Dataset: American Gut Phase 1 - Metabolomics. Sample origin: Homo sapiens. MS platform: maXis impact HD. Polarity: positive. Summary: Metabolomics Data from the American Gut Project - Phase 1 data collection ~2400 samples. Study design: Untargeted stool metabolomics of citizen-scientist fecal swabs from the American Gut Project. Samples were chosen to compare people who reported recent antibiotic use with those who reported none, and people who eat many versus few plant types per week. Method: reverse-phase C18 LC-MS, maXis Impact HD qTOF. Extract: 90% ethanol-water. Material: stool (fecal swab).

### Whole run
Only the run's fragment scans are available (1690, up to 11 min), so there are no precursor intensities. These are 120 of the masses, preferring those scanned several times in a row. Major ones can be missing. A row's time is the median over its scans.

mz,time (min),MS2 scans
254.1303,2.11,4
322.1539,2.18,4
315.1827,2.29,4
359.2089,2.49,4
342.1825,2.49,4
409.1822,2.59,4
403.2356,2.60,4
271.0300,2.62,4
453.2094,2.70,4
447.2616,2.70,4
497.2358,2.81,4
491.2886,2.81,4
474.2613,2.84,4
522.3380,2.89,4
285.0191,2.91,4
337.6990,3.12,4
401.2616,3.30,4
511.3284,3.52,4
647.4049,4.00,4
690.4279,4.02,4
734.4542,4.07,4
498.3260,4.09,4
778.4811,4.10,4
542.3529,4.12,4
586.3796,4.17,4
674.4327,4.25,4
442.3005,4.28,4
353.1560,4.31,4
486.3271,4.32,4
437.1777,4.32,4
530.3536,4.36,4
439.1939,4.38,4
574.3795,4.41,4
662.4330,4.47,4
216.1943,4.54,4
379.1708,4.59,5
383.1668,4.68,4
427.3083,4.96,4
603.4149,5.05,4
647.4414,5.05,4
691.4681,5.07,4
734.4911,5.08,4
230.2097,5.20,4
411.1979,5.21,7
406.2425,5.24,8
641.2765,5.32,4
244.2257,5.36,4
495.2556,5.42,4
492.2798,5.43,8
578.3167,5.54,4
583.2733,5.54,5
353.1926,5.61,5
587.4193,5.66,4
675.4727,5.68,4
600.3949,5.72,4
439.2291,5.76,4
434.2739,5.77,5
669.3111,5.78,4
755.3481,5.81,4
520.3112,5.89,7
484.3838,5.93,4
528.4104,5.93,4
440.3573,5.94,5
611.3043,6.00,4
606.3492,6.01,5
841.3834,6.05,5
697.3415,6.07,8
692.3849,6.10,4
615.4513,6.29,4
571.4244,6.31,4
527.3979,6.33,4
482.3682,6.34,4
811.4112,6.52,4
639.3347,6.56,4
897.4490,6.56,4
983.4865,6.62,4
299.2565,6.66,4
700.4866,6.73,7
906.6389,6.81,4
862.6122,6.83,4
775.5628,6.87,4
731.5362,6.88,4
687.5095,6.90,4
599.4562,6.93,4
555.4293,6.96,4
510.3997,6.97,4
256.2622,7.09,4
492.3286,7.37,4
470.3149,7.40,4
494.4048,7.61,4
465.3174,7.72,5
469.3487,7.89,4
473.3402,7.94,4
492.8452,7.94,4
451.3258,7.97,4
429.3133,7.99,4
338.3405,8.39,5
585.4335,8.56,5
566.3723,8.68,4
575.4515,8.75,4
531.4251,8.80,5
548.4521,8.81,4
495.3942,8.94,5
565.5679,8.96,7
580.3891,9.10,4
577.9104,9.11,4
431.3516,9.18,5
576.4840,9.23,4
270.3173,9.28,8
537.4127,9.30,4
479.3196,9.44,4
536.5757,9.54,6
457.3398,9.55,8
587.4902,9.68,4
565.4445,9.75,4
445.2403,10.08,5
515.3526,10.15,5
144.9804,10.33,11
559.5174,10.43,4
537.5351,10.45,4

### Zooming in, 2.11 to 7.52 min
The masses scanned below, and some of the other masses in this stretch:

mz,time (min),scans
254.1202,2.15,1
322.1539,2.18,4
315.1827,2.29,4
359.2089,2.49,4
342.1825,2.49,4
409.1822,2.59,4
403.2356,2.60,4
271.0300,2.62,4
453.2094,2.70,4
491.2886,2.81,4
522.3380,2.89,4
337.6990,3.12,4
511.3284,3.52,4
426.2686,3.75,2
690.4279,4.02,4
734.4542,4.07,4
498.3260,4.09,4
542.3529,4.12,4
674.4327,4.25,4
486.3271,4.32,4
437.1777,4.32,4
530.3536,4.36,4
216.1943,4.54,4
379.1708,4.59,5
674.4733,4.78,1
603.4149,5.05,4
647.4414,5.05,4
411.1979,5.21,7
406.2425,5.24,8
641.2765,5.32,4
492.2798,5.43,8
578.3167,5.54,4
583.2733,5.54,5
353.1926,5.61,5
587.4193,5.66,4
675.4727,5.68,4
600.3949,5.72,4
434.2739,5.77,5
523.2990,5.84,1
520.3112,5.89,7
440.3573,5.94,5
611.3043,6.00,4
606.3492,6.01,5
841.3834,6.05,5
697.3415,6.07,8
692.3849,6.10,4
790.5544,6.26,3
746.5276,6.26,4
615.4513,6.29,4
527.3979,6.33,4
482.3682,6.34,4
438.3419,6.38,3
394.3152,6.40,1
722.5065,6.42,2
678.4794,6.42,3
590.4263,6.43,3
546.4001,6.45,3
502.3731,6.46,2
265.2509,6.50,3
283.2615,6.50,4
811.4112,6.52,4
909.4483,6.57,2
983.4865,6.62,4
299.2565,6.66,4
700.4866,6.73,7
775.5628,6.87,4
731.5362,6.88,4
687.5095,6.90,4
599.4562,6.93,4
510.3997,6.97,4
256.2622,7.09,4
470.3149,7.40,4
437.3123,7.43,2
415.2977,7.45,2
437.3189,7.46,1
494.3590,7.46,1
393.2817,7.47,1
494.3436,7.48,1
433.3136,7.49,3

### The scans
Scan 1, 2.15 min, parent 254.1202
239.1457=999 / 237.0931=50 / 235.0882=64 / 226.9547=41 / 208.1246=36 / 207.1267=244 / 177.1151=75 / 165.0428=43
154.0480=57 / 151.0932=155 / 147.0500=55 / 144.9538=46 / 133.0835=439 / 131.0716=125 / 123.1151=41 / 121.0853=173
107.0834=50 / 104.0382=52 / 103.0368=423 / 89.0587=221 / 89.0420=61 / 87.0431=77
Fragments with one fitting formula: 89.0587 C4H9O2+, 87.0431 C4H7O2+.

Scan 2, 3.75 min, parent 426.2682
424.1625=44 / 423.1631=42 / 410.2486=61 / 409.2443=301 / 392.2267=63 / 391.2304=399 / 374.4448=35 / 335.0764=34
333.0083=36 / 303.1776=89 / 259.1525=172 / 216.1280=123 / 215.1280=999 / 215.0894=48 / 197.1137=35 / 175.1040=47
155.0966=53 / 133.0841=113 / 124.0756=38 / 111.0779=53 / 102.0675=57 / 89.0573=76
Best ion formula, uncertain: C19H40NO9+. The call may need more than this one scan. Estimated probability 0.53.
Peak assignments: 409.2443: C19H37O9+ (loss of NH3); 392.2267: C18H34NO8+; 391.2304: C19H35O8+ (loss of H2O + NH3); 215.1280: C11H19O4+

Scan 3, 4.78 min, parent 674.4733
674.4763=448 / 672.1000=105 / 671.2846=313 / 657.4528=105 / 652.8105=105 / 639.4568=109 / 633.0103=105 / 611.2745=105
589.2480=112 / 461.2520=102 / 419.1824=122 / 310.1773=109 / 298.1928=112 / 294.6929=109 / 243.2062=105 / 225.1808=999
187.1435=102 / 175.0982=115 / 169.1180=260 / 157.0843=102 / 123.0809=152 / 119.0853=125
Fragments with one fitting formula: 123.0809 C8H11O+, 119.0853 C9H11+.

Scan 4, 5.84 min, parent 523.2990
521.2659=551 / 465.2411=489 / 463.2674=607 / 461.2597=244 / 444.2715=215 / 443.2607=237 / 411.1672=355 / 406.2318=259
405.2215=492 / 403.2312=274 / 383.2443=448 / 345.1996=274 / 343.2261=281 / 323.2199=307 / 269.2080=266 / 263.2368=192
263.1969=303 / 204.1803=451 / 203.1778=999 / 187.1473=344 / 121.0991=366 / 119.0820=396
Unassigned.

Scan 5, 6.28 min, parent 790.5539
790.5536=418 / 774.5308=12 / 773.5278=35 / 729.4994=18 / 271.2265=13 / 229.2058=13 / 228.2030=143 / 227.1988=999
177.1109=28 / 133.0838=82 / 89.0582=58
Likely CCCCCCCCCCCC(=O)OCCOCCOCCOCCOCCOCCOCCOCCOCCOCCOCCOCCOCCO or a close isomer (C38H76O15, [M+NH4]+). Estimated probability 0.74. Class: Fatty Acyls.
Peak assignments: 790.5536: C38H80NO15+ precursor; 227.1988: C14H27O2+

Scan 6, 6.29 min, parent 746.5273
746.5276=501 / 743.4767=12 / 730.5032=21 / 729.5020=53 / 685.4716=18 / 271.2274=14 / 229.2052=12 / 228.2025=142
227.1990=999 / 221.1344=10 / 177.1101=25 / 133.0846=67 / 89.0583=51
Likely CCCCCCCCCCCC(=O)OCCOCCOCCOCCOCCOCCOCCOCCOCCOCCOCCOCCO or a close isomer (C36H72O14, [M+NH4]+). Estimated probability 0.72. Class: Fatty Acyls.
Peak assignments: 746.5276: C36H76NO14+ precursor; 729.5020: C36H73O14+ (loss of NH3); 227.1990: C14H27O2+

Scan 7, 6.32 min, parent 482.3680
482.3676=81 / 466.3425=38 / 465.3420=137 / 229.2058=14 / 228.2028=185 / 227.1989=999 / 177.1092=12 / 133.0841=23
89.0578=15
Likely CCCCCCCCCCCC(=O)OCCOCCOCCOCCOCCOCCO or a close isomer (C24H48O8, [M+NH4]+). Estimated probability 0.77. Class: Fatty Acyls.
Peak assignments: 482.3676: C24H52NO8+ precursor; 465.3420: C24H49O8+ (loss of NH3); 227.1989: C14H27O2+

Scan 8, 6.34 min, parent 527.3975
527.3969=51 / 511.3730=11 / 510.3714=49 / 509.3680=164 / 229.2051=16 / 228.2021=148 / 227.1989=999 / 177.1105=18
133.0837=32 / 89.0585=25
Tentative formulas, best first: C31H51N4O3+ 0.11.

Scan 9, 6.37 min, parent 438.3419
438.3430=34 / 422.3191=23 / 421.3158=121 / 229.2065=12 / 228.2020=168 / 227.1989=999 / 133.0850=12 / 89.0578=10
Likely CCCCCCCCCCCC(=O)OCCOCCOCCOCCOCCO or a close isomer (C22H44O7, [M+NH4]+). Estimated probability 0.75. Class: Fatty Acyls.
Peak assignments: 438.3430: C22H48NO7+ precursor; 421.3158: C22H45O7+ (loss of NH3); 227.1989: C14H27O2+

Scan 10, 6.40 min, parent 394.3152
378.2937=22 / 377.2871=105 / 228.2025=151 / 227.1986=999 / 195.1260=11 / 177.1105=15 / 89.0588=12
Likely formula C20H40O6 ([M+NH4]+, ion C20H44NO6+). Some main peaks are unassigned, so the spectrum may be mixed.

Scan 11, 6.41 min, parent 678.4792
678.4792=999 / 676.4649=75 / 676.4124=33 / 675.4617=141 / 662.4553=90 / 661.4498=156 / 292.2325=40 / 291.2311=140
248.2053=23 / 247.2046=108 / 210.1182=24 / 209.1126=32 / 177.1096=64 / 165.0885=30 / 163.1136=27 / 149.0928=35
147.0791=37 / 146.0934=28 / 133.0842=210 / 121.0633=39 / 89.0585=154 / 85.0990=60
Composition C35H68NO11+; not identified further. This scan alone may not settle the call.

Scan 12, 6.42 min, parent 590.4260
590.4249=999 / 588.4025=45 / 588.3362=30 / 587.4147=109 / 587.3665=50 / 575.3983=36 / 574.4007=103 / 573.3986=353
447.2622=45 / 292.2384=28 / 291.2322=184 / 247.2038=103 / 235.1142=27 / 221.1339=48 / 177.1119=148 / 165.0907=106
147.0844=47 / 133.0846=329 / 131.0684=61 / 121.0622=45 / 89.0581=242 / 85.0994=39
Composition C31H60NO9+; not identified further. This scan alone may not settle the call.

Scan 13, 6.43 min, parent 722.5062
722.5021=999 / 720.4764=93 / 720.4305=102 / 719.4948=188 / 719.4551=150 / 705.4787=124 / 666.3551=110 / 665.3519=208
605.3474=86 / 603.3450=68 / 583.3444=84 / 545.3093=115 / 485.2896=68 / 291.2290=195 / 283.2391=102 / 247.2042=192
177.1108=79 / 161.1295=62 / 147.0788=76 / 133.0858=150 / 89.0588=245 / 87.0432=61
Composition C37H72NO12+; not identified further.

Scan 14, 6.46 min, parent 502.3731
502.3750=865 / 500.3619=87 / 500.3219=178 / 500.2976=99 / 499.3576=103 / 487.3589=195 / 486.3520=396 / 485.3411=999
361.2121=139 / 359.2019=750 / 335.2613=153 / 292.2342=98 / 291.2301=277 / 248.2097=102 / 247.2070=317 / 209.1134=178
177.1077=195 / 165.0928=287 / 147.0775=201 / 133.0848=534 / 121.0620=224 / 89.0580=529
Composition C27H52NO7+; not identified further. This scan alone may not settle the call.

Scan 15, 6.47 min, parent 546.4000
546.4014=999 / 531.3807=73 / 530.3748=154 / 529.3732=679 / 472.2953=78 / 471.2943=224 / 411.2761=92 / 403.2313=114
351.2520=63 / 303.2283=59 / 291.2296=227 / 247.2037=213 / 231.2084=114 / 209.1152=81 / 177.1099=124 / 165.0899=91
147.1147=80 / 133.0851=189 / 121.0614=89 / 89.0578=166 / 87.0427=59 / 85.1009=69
Composition C29H56NO8+; not identified further. This scan alone may not settle the call. Estimated probability 0.92.
Peak assignments: 546.4014: C29H56NO8+ precursor; 529.3732: C29H53O8+ (loss of NH3); 403.2313: C20H35O8+ (loss of C9H21N); 291.2296: C19H31O2+; 247.2037: C17H27O+; 165.0899: C10H13O2+; 85.1009: C6H13+
Possible structures for C29H52O8 [M+NH4]+ (probability): 31% CCCCCCCCCc1ccc(OCCOCCOCCOCCOCCOCCOCCO)cc1; 6% CC(C)CCCCCCc1ccc(OCCOCCOCCOCCOCCOCCOCCO)cc1; 63% other

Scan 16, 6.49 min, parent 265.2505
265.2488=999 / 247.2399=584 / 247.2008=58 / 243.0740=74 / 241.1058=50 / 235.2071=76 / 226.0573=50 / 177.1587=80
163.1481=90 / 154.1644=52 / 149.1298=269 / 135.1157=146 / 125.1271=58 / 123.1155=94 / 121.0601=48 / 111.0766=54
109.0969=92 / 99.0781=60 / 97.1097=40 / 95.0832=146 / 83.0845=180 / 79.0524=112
Best ion formula, uncertain: C16H34NaO+. Estimated probability 0.66.
Peak assignments: 265.2488: C16H34NaO+ precursor; 83.0845: C6H11+
Possible structures for C16H34O [M+Na]+ (probability): 23% 2-hexyl-1-Decanol, CCCCCCCCC(CO)CCCCCC; 5% hexadecan-8-ol, CCCCCCCCC(O)CCCCCCC; 5% hexadecan-6-ol, CCCCCCCCCCC(O)CCCCC; 3% hexadecan-7-ol, CCCCCCCCCC(O)CCCCCC; 64% other

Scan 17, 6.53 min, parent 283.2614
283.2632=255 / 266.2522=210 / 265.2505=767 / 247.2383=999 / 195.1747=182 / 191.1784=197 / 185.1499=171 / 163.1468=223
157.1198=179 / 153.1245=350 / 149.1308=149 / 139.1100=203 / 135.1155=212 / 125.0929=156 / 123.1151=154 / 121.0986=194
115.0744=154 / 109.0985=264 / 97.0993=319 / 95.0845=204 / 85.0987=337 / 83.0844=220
Composition C18H35O2+; not identified further. This scan alone may not settle the call. Some main peaks are unassigned, so the spectrum may be mixed.

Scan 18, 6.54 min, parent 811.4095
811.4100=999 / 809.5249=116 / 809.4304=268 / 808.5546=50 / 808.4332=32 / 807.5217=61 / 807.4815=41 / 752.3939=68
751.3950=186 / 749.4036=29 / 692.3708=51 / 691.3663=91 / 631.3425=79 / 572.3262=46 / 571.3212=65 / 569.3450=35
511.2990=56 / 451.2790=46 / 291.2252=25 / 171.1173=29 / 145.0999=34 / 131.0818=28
Best ion formula, uncertain: C39H64NaO16+. This scan alone may not settle the call.

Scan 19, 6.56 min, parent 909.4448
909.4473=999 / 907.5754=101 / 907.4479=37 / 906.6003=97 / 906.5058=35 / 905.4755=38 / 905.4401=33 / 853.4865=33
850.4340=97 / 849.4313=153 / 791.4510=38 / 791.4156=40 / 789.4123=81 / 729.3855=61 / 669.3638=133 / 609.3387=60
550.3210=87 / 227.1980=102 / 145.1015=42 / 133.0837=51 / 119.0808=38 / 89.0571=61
Best ion formula, uncertain: C44H70NaO18+. This scan alone may not settle the call.

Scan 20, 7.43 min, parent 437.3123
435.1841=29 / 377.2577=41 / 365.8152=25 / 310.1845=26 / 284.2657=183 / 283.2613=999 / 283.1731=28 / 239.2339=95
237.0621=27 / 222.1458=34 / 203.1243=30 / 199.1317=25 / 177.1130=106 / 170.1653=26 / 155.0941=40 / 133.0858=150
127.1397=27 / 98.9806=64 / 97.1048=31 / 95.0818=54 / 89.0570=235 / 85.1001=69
Best ion formula, uncertain: C22H45O8+. This scan alone may not settle the call. Estimated probability 0.78.
Peak assignments: 283.2613: C18H35O2+ (loss of C4H10O6); 85.1001: C6H13+

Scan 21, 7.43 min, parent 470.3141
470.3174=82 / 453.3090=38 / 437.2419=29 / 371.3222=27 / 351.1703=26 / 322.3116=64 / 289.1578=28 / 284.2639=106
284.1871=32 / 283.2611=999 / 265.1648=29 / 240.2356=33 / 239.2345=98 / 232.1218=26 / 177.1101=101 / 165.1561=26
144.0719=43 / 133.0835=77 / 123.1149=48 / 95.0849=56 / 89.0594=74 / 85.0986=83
Best ion formula, uncertain: C25H44NO7+. This scan alone may not settle the call. Estimated probability 0.53.
Peak assignments: 322.3116: C21H40NO+ (loss of C4H4O6); 283.2611: C18H35O2+ (loss of C7H9NO5); 95.0849: C7H11+

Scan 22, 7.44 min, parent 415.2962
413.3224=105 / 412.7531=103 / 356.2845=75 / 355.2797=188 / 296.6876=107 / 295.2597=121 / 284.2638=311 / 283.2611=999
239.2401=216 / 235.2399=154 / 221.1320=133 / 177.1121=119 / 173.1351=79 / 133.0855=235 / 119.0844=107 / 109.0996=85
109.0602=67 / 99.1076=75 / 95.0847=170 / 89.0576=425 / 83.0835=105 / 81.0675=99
Fragments with one fitting formula: 95.0847 C7H11+.

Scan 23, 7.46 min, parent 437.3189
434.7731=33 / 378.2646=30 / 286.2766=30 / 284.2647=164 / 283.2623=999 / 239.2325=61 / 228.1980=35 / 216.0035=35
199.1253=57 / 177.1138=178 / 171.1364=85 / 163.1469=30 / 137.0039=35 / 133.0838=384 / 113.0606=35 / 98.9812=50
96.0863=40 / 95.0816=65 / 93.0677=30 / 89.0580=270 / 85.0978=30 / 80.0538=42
Best ion formula, uncertain: C28H41N2O2+. This scan alone may not settle the call. Estimated probability 0.78.
Peak assignments: 283.2623: C18H35O2+ (loss of C10H6N2)

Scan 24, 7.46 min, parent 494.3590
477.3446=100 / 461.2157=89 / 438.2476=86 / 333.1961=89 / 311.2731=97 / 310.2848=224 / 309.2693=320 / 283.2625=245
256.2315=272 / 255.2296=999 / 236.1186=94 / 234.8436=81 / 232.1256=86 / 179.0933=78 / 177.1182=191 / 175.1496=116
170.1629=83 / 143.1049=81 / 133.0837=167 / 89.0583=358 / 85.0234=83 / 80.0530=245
Unknown.

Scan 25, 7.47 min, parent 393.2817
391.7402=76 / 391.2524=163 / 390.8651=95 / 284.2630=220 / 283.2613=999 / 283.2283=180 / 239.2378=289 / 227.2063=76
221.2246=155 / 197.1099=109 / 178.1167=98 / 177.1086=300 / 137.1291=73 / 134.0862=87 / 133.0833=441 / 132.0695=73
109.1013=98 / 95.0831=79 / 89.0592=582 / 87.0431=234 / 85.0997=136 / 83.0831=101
Fragments with one fitting formula: 109.1013 C8H13+, 89.0592 C4H9O2+, 87.0431 C4H7O2+.

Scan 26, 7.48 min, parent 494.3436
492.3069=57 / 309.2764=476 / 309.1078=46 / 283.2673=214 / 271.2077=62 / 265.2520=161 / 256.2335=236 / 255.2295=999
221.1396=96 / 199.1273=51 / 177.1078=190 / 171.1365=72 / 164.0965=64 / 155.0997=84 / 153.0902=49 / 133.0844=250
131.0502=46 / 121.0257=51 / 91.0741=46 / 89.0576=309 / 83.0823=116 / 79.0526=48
Best ion formula, uncertain: C26H49NNaO6+. This scan alone may not settle the call.

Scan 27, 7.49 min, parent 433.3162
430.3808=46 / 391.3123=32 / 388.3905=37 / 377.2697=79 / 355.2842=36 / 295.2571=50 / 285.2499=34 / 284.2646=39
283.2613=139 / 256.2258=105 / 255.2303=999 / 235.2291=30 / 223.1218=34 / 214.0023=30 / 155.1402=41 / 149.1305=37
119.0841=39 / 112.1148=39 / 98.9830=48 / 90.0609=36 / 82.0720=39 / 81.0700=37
Best ion formula, uncertain: C23H45O7+. Estimated probability 0.54.
Peak assignments: 283.2613: C18H35O2+ (loss of C5H10O5); 255.2303: C16H31O2+ (loss of C7H14O5)
Possible structures for C23H44O7 [M+H]+ (probability): 10% CCCCCC(CCCCCCCCCC(=O)OC)OC1OC(C)C(O)C(O)C1O; 5% ethoxycarbonyl 10-(2-methoxyethoxymethoxy)hexadecanoate, CCCCCCC(CCCCCCCCC(=O)OC(=O)OCC)OCOCCOC; 3% CCCCCCCCCCCCCCCC(=O)OCC1OC(OC)C(O)C(O)C1O; 3% ethoxycarbonyl 16-(2-methoxyethoxymethoxy)hexadecanoate, CCOC(=O)OC(=O)CCCCCCCCCCCCCCCOCOCCOC; 79% other

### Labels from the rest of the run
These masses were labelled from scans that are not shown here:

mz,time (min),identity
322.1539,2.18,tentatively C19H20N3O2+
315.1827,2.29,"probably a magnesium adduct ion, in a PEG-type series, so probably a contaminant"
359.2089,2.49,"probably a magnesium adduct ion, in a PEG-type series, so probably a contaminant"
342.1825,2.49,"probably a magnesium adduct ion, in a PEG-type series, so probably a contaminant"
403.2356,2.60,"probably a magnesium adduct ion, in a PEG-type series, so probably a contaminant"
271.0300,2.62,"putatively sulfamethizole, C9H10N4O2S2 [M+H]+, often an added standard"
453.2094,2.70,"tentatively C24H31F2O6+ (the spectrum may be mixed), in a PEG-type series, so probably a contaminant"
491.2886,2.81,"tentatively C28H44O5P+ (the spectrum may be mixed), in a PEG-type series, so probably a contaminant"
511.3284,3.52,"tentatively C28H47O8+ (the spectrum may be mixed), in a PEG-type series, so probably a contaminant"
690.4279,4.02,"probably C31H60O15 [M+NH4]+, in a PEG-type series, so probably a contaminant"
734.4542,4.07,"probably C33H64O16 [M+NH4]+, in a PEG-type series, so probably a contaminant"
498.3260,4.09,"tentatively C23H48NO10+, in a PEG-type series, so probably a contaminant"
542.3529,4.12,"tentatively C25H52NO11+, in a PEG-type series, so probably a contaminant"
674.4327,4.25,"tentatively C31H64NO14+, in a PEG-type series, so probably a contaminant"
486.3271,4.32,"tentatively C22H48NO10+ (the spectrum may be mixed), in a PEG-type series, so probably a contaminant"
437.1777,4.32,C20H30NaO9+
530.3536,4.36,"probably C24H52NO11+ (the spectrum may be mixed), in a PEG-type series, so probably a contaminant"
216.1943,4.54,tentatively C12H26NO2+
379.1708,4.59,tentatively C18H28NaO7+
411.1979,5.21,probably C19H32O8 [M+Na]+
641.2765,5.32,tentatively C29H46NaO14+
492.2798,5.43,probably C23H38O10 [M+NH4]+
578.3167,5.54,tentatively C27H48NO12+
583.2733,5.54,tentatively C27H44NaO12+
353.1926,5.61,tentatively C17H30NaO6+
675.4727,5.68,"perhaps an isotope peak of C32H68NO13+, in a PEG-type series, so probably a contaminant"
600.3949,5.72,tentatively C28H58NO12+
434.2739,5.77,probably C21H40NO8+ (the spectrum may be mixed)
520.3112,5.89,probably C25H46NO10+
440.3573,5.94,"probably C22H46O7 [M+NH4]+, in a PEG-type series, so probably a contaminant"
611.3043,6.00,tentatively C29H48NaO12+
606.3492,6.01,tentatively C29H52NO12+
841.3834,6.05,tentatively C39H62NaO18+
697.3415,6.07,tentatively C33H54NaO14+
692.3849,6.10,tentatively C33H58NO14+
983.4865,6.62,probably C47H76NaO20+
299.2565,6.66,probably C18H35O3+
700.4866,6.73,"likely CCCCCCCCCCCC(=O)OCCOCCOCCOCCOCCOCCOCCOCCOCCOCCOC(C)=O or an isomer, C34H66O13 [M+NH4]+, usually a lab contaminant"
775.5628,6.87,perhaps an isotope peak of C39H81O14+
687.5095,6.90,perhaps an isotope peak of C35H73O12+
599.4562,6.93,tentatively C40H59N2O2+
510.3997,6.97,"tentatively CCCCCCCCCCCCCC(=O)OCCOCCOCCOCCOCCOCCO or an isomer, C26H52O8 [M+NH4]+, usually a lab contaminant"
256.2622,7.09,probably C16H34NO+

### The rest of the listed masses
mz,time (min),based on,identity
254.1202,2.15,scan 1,unlabelled
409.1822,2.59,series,"probably a PEG-type polymer or detergent, in a series with steps of C2H4O"
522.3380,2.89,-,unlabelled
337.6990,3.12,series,"probably a PEG-type polymer or detergent, in a series with steps of C2H4O"
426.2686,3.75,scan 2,tentatively C19H40NO9+
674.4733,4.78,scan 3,unlabelled
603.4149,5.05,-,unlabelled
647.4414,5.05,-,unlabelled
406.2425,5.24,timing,probably [M+NH4]+ of the molecule that gives 411.1979 (C19H32O8)
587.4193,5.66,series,"probably a PEG-type polymer or detergent, in a series with steps of C2H4O"
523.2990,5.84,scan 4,unlabelled
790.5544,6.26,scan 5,"likely CCCCCCCCCCCC(=O)OCCOCCOCCOCCOCCOCCOCCOCCOCCOCCOCCOCCOCCO or an isomer, C38H76O15 [M+NH4]+, usually a lab contaminant"
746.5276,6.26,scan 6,"likely CCCCCCCCCCCC(=O)OCCOCCOCCOCCOCCOCCOCCOCCOCCOCCOCCOCCO or an isomer, C36H72O14 [M+NH4]+, usually a lab contaminant"
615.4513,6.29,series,"probably a PEG-type polymer or detergent, in a series with steps of C2H4O"
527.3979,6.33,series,"probably a PEG-type polymer or detergent, in a series with steps of C2H4O"
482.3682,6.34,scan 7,"likely CCCCCCCCCCCC(=O)OCCOCCOCCOCCOCCOCCO or an isomer, C24H48O8 [M+NH4]+, usually a lab contaminant"
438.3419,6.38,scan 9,"likely CCCCCCCCCCCC(=O)OCCOCCOCCOCCOCCO or an isomer, C22H44O7 [M+NH4]+, usually a lab contaminant"
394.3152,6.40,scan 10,probably C20H40O6 [M+NH4]+ (the spectrum may be mixed)
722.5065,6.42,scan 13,"probably C37H72NO12+, in a PEG-type series, so probably a contaminant"
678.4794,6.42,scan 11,"probably C35H68NO11+, in a PEG-type series, so probably a contaminant"
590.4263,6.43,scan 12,"probably C31H60NO9+, in a PEG-type series, so probably a contaminant"
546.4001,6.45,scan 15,"probably C29H56NO8+, in a PEG-type series, so probably a contaminant"
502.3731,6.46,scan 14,"probably C27H52NO7+, in a PEG-type series, so probably a contaminant"
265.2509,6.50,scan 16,tentatively C16H34NaO+
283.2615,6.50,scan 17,probably C18H35O2+ (the spectrum may be mixed)
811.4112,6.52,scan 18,tentatively C39H64NaO16+
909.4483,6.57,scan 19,tentatively C44H70NaO18+
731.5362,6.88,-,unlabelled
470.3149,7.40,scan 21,tentatively C25H44NO7+
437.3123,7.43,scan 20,"tentatively C22H45O8+, in a PEG-type series, so probably a contaminant"
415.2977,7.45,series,"probably a PEG-type polymer or detergent, in a series with steps of C2H4O"
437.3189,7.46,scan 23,tentatively C28H41N2O2+
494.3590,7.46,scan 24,unlabelled
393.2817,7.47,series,"probably a PEG-type polymer or detergent, in a series with steps of C2H4O"
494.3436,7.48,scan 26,tentatively C26H49NNaO6+
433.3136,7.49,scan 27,tentatively C23H45O7+

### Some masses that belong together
- At 5.21 min, 2 masses probably come from one molecule, C19H32O8: 411.1979 [M+Na]+ and 406.2425 [M+NH4]+.